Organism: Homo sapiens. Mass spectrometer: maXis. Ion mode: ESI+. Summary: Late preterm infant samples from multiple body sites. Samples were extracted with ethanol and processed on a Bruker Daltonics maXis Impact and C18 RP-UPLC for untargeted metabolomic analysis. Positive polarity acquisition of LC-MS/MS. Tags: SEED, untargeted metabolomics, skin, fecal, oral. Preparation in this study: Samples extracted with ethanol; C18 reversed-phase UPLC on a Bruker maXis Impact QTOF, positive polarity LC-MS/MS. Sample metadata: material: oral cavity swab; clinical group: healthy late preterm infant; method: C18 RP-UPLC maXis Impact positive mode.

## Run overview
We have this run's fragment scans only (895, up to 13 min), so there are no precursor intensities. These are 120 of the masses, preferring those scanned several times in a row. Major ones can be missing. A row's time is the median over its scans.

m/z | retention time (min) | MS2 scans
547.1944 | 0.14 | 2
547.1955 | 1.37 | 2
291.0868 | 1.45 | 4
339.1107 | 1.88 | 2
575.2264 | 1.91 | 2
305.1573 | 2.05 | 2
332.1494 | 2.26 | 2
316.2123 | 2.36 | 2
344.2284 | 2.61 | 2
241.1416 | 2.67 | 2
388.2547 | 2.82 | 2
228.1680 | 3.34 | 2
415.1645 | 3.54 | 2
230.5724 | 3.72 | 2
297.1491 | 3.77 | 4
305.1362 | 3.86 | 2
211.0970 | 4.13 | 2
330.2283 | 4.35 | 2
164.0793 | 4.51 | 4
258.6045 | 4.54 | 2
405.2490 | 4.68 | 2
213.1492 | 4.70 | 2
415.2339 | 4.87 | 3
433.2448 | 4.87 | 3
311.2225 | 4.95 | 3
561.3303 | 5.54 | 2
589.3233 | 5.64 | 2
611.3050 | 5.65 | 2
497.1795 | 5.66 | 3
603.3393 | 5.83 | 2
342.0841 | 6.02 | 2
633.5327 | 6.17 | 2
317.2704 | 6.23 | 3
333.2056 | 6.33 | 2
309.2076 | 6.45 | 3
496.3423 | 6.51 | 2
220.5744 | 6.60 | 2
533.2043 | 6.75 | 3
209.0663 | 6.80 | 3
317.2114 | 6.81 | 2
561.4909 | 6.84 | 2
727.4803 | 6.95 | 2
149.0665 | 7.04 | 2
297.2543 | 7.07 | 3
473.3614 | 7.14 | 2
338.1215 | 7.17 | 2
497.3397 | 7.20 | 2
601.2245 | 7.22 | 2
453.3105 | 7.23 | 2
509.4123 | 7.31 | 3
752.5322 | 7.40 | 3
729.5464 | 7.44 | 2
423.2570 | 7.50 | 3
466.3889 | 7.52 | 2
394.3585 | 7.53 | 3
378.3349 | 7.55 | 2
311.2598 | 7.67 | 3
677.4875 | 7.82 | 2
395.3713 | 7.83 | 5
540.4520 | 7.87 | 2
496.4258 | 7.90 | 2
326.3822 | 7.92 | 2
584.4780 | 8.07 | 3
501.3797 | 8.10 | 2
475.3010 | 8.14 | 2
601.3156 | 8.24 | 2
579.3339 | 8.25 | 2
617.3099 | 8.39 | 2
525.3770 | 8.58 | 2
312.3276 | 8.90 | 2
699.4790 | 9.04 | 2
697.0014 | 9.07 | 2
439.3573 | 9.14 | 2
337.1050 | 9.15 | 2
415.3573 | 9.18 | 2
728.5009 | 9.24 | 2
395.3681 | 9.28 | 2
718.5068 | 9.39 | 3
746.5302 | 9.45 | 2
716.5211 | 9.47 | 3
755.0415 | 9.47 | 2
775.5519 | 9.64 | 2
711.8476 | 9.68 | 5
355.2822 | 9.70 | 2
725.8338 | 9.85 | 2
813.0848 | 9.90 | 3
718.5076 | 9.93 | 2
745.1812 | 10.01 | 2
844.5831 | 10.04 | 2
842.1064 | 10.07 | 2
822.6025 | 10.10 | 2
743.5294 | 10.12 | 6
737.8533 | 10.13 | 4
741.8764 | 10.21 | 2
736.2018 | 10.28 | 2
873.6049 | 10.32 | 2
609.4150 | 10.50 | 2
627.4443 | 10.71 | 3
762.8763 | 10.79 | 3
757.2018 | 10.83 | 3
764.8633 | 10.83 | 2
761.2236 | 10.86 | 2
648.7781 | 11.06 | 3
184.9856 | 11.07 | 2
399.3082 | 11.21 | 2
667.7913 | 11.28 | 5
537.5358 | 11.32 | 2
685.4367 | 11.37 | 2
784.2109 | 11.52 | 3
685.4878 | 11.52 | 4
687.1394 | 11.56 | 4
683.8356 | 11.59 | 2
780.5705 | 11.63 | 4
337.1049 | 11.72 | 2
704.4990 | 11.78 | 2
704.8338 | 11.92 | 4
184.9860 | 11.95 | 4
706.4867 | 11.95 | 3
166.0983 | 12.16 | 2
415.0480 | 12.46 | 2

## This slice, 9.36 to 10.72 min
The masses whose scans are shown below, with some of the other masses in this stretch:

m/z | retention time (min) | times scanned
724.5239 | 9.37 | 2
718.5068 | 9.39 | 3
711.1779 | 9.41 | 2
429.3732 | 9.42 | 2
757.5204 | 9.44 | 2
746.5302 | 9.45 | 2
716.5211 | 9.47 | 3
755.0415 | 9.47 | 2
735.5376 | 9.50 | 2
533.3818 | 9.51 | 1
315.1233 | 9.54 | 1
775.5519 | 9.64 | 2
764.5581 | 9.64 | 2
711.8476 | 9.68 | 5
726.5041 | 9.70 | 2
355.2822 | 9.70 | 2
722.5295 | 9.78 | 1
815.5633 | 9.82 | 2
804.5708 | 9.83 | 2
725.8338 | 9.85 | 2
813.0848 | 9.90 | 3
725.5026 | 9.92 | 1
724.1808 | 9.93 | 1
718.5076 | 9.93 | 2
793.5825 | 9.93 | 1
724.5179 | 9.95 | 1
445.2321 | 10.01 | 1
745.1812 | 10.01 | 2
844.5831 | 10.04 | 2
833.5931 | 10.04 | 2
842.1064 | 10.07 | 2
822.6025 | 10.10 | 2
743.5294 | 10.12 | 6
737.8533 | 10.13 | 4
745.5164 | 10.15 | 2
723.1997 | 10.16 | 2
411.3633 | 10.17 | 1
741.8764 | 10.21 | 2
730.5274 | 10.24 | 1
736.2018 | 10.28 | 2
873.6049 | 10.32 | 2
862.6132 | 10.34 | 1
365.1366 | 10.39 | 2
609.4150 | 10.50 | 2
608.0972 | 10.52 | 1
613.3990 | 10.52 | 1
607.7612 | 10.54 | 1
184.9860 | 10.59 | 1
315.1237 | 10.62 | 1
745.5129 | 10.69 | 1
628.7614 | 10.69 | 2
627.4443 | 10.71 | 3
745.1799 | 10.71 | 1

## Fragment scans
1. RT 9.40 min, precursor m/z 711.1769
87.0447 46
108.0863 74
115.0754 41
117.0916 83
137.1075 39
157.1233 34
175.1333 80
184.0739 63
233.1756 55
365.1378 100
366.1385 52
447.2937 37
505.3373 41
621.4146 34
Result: Small ions: 157.1233 C9H17O2+, 137.1075 C8H13N2+, 117.0916 C6H13O2+, 87.0447 C4H7O2+.

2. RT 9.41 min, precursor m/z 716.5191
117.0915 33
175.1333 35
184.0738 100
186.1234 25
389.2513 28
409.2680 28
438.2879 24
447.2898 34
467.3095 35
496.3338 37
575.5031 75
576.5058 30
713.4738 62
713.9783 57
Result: Precursor loses C2H8NO4P to 575.5031.

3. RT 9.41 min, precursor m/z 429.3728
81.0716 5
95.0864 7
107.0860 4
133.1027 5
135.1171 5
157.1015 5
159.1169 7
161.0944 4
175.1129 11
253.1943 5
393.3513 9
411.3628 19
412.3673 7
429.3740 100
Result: Tentatively CCC(CCC(C)C1CCC2C3C(=O)C=C4CC(O)CCC4(C)C3CCC12C)C(C)C or a related isomer (C29H48O2, [M+H]+).
Structure candidates for C29H48O2 [M+H]+, most likely first:
CCC(CCC(C)C1CCC2C3C(=O)C=C4CC(O)CCC4(C)C3CCC12C)C(C)C (0.24)
6alpha-hydroxystigmast-4-en-3-one, CCC(CCC(C)C1CCC2C3CC(O)C4=CC(=O)CCC4(C)C3CCC12C)C(C)C (0.10)
CCC(CCC(C)C1CCC2C3C(C=O)=C4CC(O)CCC4(C)C3CCC12C)C(C)C (0.05)
not listed (0.61)
Fragment ions:
95.0864 C7H11+
107.0860 C8H11+
135.1171 C10H15+
157.1015 C12H13+
159.1169 C12H15+
175.1129 C12H15O+
393.3513 C29H45+ (2 H2O lost)
411.3628 C29H47O+ (H2O lost)
429.3740 C29H49O2+ precursor

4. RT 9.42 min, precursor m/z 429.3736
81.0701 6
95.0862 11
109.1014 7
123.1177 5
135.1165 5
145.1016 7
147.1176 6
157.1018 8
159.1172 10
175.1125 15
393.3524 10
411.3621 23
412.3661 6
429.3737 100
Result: Tentatively CCC(CCC(C)C1CCC2C3C(=O)C=C4CC(O)CCC4(C)C3CCC12C)C(C)C or a related isomer (C29H48O2, [M+H]+). Class: Steroids and steroid derivatives.
Structure candidates for C29H48O2 [M+H]+, most likely first:
CCC(CCC(C)C1CCC2C3C(=O)C=C4CC(O)CCC4(C)C3CCC12C)C(C)C (0.24)
6alpha-hydroxystigmast-4-en-3-one, CCC(CCC(C)C1CCC2C3CC(O)C4=CC(=O)CCC4(C)C3CCC12C)C(C)C (0.10)
CCC(CCC(C)C1CCC2C3C(C=O)=C4CC(O)CCC4(C)C3CCC12C)C(C)C (0.05)
not listed (0.61)
Fragment ions:
81.0701 C6H9+
95.0862 C7H11+
109.1014 C8H13+
123.1177 C9H15+
135.1165 C10H15+
145.1016 C11H13+
147.1176 C11H15+
157.1018 C12H13+
159.1172 C12H15+
175.1125 C12H15O+
393.3524 C29H45+ (2 H2O lost)
411.3621 C29H47O+ (H2O lost)
429.3737 C29H49O2+ precursor

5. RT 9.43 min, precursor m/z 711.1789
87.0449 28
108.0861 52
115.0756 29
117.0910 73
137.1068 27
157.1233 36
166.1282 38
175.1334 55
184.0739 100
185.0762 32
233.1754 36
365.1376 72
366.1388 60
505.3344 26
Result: Small ions: 157.1233 C9H17O2+, 87.0449 C4H7O2+.

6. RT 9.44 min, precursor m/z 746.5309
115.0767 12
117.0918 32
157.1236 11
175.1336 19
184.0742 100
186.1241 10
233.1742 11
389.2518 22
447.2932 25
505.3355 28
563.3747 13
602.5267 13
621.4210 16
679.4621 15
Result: Small ions: 157.1236 C9H17O2+, 117.0918 C6H13O2+, 115.0767 C6H11O2+.

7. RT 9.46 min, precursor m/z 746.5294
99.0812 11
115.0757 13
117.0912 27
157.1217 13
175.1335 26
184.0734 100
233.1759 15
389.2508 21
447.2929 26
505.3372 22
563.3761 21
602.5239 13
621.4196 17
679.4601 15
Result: Small ions: 99.0812 C6H11O+.

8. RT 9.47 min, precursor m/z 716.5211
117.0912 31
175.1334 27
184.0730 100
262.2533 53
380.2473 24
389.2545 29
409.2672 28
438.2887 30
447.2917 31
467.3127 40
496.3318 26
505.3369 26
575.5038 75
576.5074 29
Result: Best ion formula, uncertain: C39H75NO8P+. A better scan would help confirm this.
Fragment ions:
117.0912 C6H13O2+
175.1334 C9H19O3+
184.0730 C5H15NO4P+
262.2533 C18H32N+
380.2473 C22H37O3P+•
467.3127 C23H48O7P+
496.3318 C28H49O5P+•
575.5038 C37H67O4+ (C2H8NO4P lost)

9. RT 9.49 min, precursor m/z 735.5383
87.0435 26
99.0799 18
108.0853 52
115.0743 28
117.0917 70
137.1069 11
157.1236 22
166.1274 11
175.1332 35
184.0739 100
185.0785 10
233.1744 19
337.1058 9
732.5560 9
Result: Small ions: 157.1236 C9H17O2+, 137.1069 C8H13N2+, 117.0917 C6H13O2+, 87.0435 C4H7O2+.

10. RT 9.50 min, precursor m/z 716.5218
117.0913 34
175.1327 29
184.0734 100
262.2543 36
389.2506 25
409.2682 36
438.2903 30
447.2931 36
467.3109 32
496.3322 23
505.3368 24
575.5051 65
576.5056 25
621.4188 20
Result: Best ion formula, uncertain: C39H75NO8P+. A better scan would help confirm this.
Fragment ions:
117.0913 C6H13O2+
175.1327 C9H19O3+
184.0734 C5H15NO4P+
262.2543 C18H32N+
389.2506 C27H33O2+
438.2903 C25H43O4P+•
496.3322 C28H49O5P+•
575.5051 C37H67O4+ (C2H8NO4P lost)

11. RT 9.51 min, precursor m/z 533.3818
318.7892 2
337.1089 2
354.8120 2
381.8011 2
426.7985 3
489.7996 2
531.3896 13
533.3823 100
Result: Best ion formula, uncertain: C30H54NaO6+. This ion alone may not settle the call.

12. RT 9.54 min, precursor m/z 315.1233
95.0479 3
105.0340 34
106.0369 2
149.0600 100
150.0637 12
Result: [M+H]+ of C18H18O5; probably Diethylene glycol dibenzoate, O=C(OCCOCCOC(=O)c1ccccc1)c1ccccc1 or a near isomer.
Structure candidates for C18H18O5 [M+H]+, most likely first:
Diethylene glycol dibenzoate, O=C(OCCOCCOC(=O)c1ccccc1)c1ccccc1 (0.42)
not listed (0.58)
Fragment ions:
105.0340 C7H5O+
149.0600 C9H9O2+ (C9H10O3 lost)

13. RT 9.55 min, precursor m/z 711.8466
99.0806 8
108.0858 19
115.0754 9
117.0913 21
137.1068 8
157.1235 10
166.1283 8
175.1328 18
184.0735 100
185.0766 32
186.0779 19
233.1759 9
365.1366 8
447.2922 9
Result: Small ions: 157.1235 C9H17O2+.

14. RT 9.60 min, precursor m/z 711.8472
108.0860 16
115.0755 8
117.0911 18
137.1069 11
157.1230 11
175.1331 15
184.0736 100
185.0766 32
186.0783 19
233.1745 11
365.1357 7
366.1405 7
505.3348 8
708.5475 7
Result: Small ions: 157.1230 C9H17O2+, 137.1069 C8H13N2+.

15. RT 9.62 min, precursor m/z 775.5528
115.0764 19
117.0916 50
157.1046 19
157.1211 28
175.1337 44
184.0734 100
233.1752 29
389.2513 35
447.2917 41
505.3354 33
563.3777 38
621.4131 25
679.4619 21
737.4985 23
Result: Small ions: 117.0916 C6H13O2+, 115.0764 C6H11O2+.

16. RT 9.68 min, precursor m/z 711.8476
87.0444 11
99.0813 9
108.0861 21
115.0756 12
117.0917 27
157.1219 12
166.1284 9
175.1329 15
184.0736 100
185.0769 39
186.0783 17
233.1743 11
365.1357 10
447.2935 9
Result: Small ions: 117.0917 C6H13O2+, 99.0813 C6H11O+, 87.0444 C4H7O2+.

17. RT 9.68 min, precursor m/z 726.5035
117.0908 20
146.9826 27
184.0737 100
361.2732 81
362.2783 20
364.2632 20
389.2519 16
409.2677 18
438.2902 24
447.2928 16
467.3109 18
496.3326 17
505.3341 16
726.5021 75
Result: Best ion formula, uncertain: C40H73NO8P+.
Fragment ions:
117.0908 C6H13O2+
184.0737 C5H15NO4P+
361.2732 C23H37O3+
438.2902 C25H43O4P+•
447.2928 C26H42NO3P+•
496.3326 C28H49O5P+•
505.3341 C29H48NO4P+•
726.5021 C40H73NO8P+ precursor

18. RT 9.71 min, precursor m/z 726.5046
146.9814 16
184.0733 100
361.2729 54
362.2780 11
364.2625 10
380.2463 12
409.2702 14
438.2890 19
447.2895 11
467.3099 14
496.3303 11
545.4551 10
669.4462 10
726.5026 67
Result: Best ion formula, uncertain: C40H73NO8P+.
Fragment ions:
184.0733 C5H15NO4P+
361.2729 C23H37O3+
380.2463 C21H34NO5+
447.2895 C23H44O6P+
545.4551 C35H61O4+ (C5H12NO4P lost)
726.5026 C40H73NO8P+ precursor

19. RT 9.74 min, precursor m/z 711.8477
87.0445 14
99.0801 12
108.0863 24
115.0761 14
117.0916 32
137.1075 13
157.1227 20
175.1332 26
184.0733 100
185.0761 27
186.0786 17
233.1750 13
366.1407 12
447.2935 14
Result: Small ions: 137.1075 C8H13N2+, 117.0916 C6H13O2+, 115.0761 C6H11O2+, 87.0445 C4H7O2+.

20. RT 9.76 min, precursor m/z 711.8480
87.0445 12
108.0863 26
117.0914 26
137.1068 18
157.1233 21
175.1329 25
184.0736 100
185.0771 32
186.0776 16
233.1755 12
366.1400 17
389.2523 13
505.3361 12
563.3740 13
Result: Small ions: 157.1233 C9H17O2+, 87.0445 C4H7O2+.

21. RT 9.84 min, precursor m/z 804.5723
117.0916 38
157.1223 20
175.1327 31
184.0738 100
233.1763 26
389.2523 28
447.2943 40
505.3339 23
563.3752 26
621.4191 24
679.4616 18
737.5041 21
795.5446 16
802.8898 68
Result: Small ions: 117.0916 C6H13O2+.

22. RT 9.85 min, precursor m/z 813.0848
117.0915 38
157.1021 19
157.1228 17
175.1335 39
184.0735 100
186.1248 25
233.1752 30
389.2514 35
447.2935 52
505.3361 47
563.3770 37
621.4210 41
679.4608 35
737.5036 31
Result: Small ions: 157.1021 C12H13+.

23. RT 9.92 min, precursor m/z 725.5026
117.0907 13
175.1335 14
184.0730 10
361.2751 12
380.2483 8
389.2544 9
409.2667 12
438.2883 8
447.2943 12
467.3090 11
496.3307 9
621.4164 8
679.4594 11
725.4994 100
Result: Precursor loses C2H6O to 679.4594.

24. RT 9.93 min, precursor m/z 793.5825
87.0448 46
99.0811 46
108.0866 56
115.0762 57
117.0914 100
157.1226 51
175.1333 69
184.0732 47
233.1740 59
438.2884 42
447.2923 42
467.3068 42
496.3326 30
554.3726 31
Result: Small ions: 115.0762 C6H11O2+, 99.0811 C6H11O+, 87.0448 C4H7O2+.

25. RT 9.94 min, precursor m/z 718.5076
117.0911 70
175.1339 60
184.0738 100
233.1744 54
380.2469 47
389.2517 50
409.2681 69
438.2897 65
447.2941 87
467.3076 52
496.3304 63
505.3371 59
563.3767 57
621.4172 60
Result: Unknown.

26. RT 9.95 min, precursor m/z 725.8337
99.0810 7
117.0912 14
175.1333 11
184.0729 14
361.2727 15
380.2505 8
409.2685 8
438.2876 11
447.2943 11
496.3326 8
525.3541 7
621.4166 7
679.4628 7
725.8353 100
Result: Small ions: 99.0810 C6H11O+.

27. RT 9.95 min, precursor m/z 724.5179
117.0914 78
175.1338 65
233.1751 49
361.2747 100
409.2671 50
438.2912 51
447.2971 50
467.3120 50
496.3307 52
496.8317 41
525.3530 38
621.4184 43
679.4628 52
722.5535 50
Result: Precursor loses C2H7N to 679.4628.

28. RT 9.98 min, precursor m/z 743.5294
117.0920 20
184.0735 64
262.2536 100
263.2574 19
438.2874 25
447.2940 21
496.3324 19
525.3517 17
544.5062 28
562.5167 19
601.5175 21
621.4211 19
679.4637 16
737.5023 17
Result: Small ions: 117.0920 C6H13O2+.

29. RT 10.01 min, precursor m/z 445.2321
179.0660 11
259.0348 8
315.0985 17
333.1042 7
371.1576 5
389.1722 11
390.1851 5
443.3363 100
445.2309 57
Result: Best ion formula, uncertain: C20H39NaO7P+. This ion alone may not settle the call. Much of the strong signal is not assigned to this ion.

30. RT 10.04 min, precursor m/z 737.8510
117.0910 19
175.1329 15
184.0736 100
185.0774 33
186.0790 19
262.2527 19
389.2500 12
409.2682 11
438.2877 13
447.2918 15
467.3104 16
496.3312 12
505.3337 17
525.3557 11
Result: Unassigned.

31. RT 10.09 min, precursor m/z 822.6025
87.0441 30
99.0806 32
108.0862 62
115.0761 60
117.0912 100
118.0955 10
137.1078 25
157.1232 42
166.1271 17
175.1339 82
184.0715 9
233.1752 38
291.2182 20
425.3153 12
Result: Best ion formula, uncertain: C47H85NO8P+. The call may need more than this one scan.
Fragment ions:
87.0441 C4H7O2+
99.0806 C6H11O+
115.0761 C6H11O2+
117.0912 C6H13O2+
157.1232 C9H17O2+
175.1339 C9H19O3+
233.1752 C12H25O4+
291.2182 C15H31O5+
425.3153 C24H43NO5+•

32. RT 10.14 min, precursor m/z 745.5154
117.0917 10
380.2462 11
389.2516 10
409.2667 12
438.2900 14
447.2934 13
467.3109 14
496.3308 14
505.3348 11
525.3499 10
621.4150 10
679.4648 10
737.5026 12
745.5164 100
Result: Small ions: 117.0917 C6H13O2+.

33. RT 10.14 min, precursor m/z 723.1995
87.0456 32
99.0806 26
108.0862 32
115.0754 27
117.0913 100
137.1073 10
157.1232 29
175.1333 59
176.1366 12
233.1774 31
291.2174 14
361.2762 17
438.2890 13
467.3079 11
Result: Small ions: 157.1232 C9H17O2+, 137.1073 C8H13N2+.

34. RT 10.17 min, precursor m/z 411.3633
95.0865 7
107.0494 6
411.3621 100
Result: Ion formula C29H47O+; adduct and structure open. A better scan would help confirm this.
Structure candidates, most likely first:
7-dehydroporiferasterol, CCC(C=CC(C)C1CCC2C3=CC=C4CC(O)CCC4(C)C3CCC21C)C(C)C as [M+H]+ (0.10)
CCC(C=CC(C)C1CCC2C3=CCC4=CC(O)CCC4(C)C3CCC21C)C(C)C as [M+H]+ (0.08)
Stigmastentriol, CCC(CC(O)C(C)C1CCC2C3C(O)C=C4CC(O)CCC4(C)C3CCC12C)C(C)C as [M+H-2H2O]+ (0.05)
not listed (0.77)
Fragment ions:
95.0865 C7H11+
107.0494 C7H7O+
411.3621 C29H47O+ precursor

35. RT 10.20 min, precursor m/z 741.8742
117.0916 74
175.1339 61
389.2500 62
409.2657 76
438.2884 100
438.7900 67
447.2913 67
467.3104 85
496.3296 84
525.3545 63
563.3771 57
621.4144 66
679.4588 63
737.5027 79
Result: Small ions: 117.0916 C6H13O2+.

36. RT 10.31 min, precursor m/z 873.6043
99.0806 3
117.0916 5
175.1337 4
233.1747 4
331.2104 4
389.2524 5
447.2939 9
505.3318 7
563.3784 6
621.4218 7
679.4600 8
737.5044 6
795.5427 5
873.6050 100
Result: Small ions: 117.0916 C6H13O2+.

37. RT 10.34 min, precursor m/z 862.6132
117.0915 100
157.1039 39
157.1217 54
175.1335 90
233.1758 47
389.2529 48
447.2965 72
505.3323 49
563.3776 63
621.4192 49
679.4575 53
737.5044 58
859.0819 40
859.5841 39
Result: No annotation.

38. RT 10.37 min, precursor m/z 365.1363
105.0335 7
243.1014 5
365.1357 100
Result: Best ion formula, uncertain: C20H22NaO5+. A better scan would help confirm this.
Fragment ions:
105.0335 C7H5O+
365.1357 C20H22NaO5+ precursor

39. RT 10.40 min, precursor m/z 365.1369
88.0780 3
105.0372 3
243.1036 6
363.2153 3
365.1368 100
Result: Best ion formula, uncertain: C20H22NaO5+.

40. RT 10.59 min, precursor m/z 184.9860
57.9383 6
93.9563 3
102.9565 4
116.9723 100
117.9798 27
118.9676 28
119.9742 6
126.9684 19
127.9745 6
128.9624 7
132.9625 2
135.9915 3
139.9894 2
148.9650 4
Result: Reads as inorganic or metal-containing ion.

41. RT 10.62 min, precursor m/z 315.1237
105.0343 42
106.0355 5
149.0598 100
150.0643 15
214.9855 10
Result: [M+H]+ of C18H18O5; probably Diethylene glycol dibenzoate, O=C(OCCOCCOC(=O)c1ccccc1)c1ccccc1 or a near isomer.
Structure candidates for C18H18O5 [M+H]+, most likely first:
Diethylene glycol dibenzoate, O=C(OCCOCCOC(=O)c1ccccc1)c1ccccc1 (0.42)
not listed (0.58)
Fragment ions:
105.0343 C7H5O+
149.0598 C9H9O2+ (C9H10O3 lost)

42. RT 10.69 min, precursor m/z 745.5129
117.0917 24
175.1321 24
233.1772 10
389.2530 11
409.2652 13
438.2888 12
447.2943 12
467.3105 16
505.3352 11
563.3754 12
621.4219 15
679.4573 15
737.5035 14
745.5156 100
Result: Small ions: 117.0917 C6H13O2+.

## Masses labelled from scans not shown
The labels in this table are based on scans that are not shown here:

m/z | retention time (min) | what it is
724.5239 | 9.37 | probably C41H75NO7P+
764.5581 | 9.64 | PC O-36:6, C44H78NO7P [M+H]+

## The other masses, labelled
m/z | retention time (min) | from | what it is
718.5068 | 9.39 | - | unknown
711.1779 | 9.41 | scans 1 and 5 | unknown
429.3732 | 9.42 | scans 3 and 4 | tentatively CCC(CCC(C)C1CCC2C3C(=O)C=C4CC(O)CCC4(C)C3CCC12C)C(C)C or an isomer, C29H48O2 [M+H]+
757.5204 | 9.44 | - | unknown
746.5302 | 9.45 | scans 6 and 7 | unknown
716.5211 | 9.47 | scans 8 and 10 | tentatively C39H75NO8P+
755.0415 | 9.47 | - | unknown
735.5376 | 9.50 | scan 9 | unknown
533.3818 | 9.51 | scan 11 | tentatively C30H54NaO6+
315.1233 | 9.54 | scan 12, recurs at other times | likely Diethylene glycol dibenzoate or an isomer, C18H18O5 [M+H]+, usually a lab contaminant (perhaps background, or a peak's tail)
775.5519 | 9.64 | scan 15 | unknown
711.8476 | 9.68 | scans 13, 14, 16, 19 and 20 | unknown
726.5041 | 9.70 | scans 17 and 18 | tentatively C40H73NO8P+
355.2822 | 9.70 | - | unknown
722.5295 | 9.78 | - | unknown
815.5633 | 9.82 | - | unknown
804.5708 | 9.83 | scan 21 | unknown
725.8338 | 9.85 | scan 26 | unknown
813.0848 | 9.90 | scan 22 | unknown
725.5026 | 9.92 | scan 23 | unknown
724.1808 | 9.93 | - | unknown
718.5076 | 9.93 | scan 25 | unknown
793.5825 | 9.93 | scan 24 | unknown
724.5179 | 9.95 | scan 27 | unknown
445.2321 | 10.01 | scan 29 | tentatively C20H39NaO7P+ (the spectrum may be mixed)
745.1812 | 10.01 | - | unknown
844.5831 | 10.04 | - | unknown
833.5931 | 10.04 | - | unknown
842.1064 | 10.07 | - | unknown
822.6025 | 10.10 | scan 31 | tentatively C47H85NO8P+
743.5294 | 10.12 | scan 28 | unknown
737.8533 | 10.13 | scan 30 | unknown
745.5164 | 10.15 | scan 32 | unknown
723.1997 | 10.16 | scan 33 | unknown
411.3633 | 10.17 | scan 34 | probably C29H47O+
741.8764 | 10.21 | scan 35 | unknown
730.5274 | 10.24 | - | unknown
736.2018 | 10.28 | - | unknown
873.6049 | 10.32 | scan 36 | unknown
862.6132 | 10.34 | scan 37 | unknown
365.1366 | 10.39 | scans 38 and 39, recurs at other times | tentatively C20H22NaO5+ (perhaps background, or a peak's tail)
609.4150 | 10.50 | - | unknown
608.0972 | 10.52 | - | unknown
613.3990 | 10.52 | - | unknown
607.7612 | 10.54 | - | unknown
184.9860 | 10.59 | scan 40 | probably an inorganic or metal-containing ion
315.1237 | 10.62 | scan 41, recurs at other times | likely Diethylene glycol dibenzoate or an isomer, C18H18O5 [M+H]+, usually a lab contaminant (perhaps background, or a peak's tail)
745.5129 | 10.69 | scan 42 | unknown
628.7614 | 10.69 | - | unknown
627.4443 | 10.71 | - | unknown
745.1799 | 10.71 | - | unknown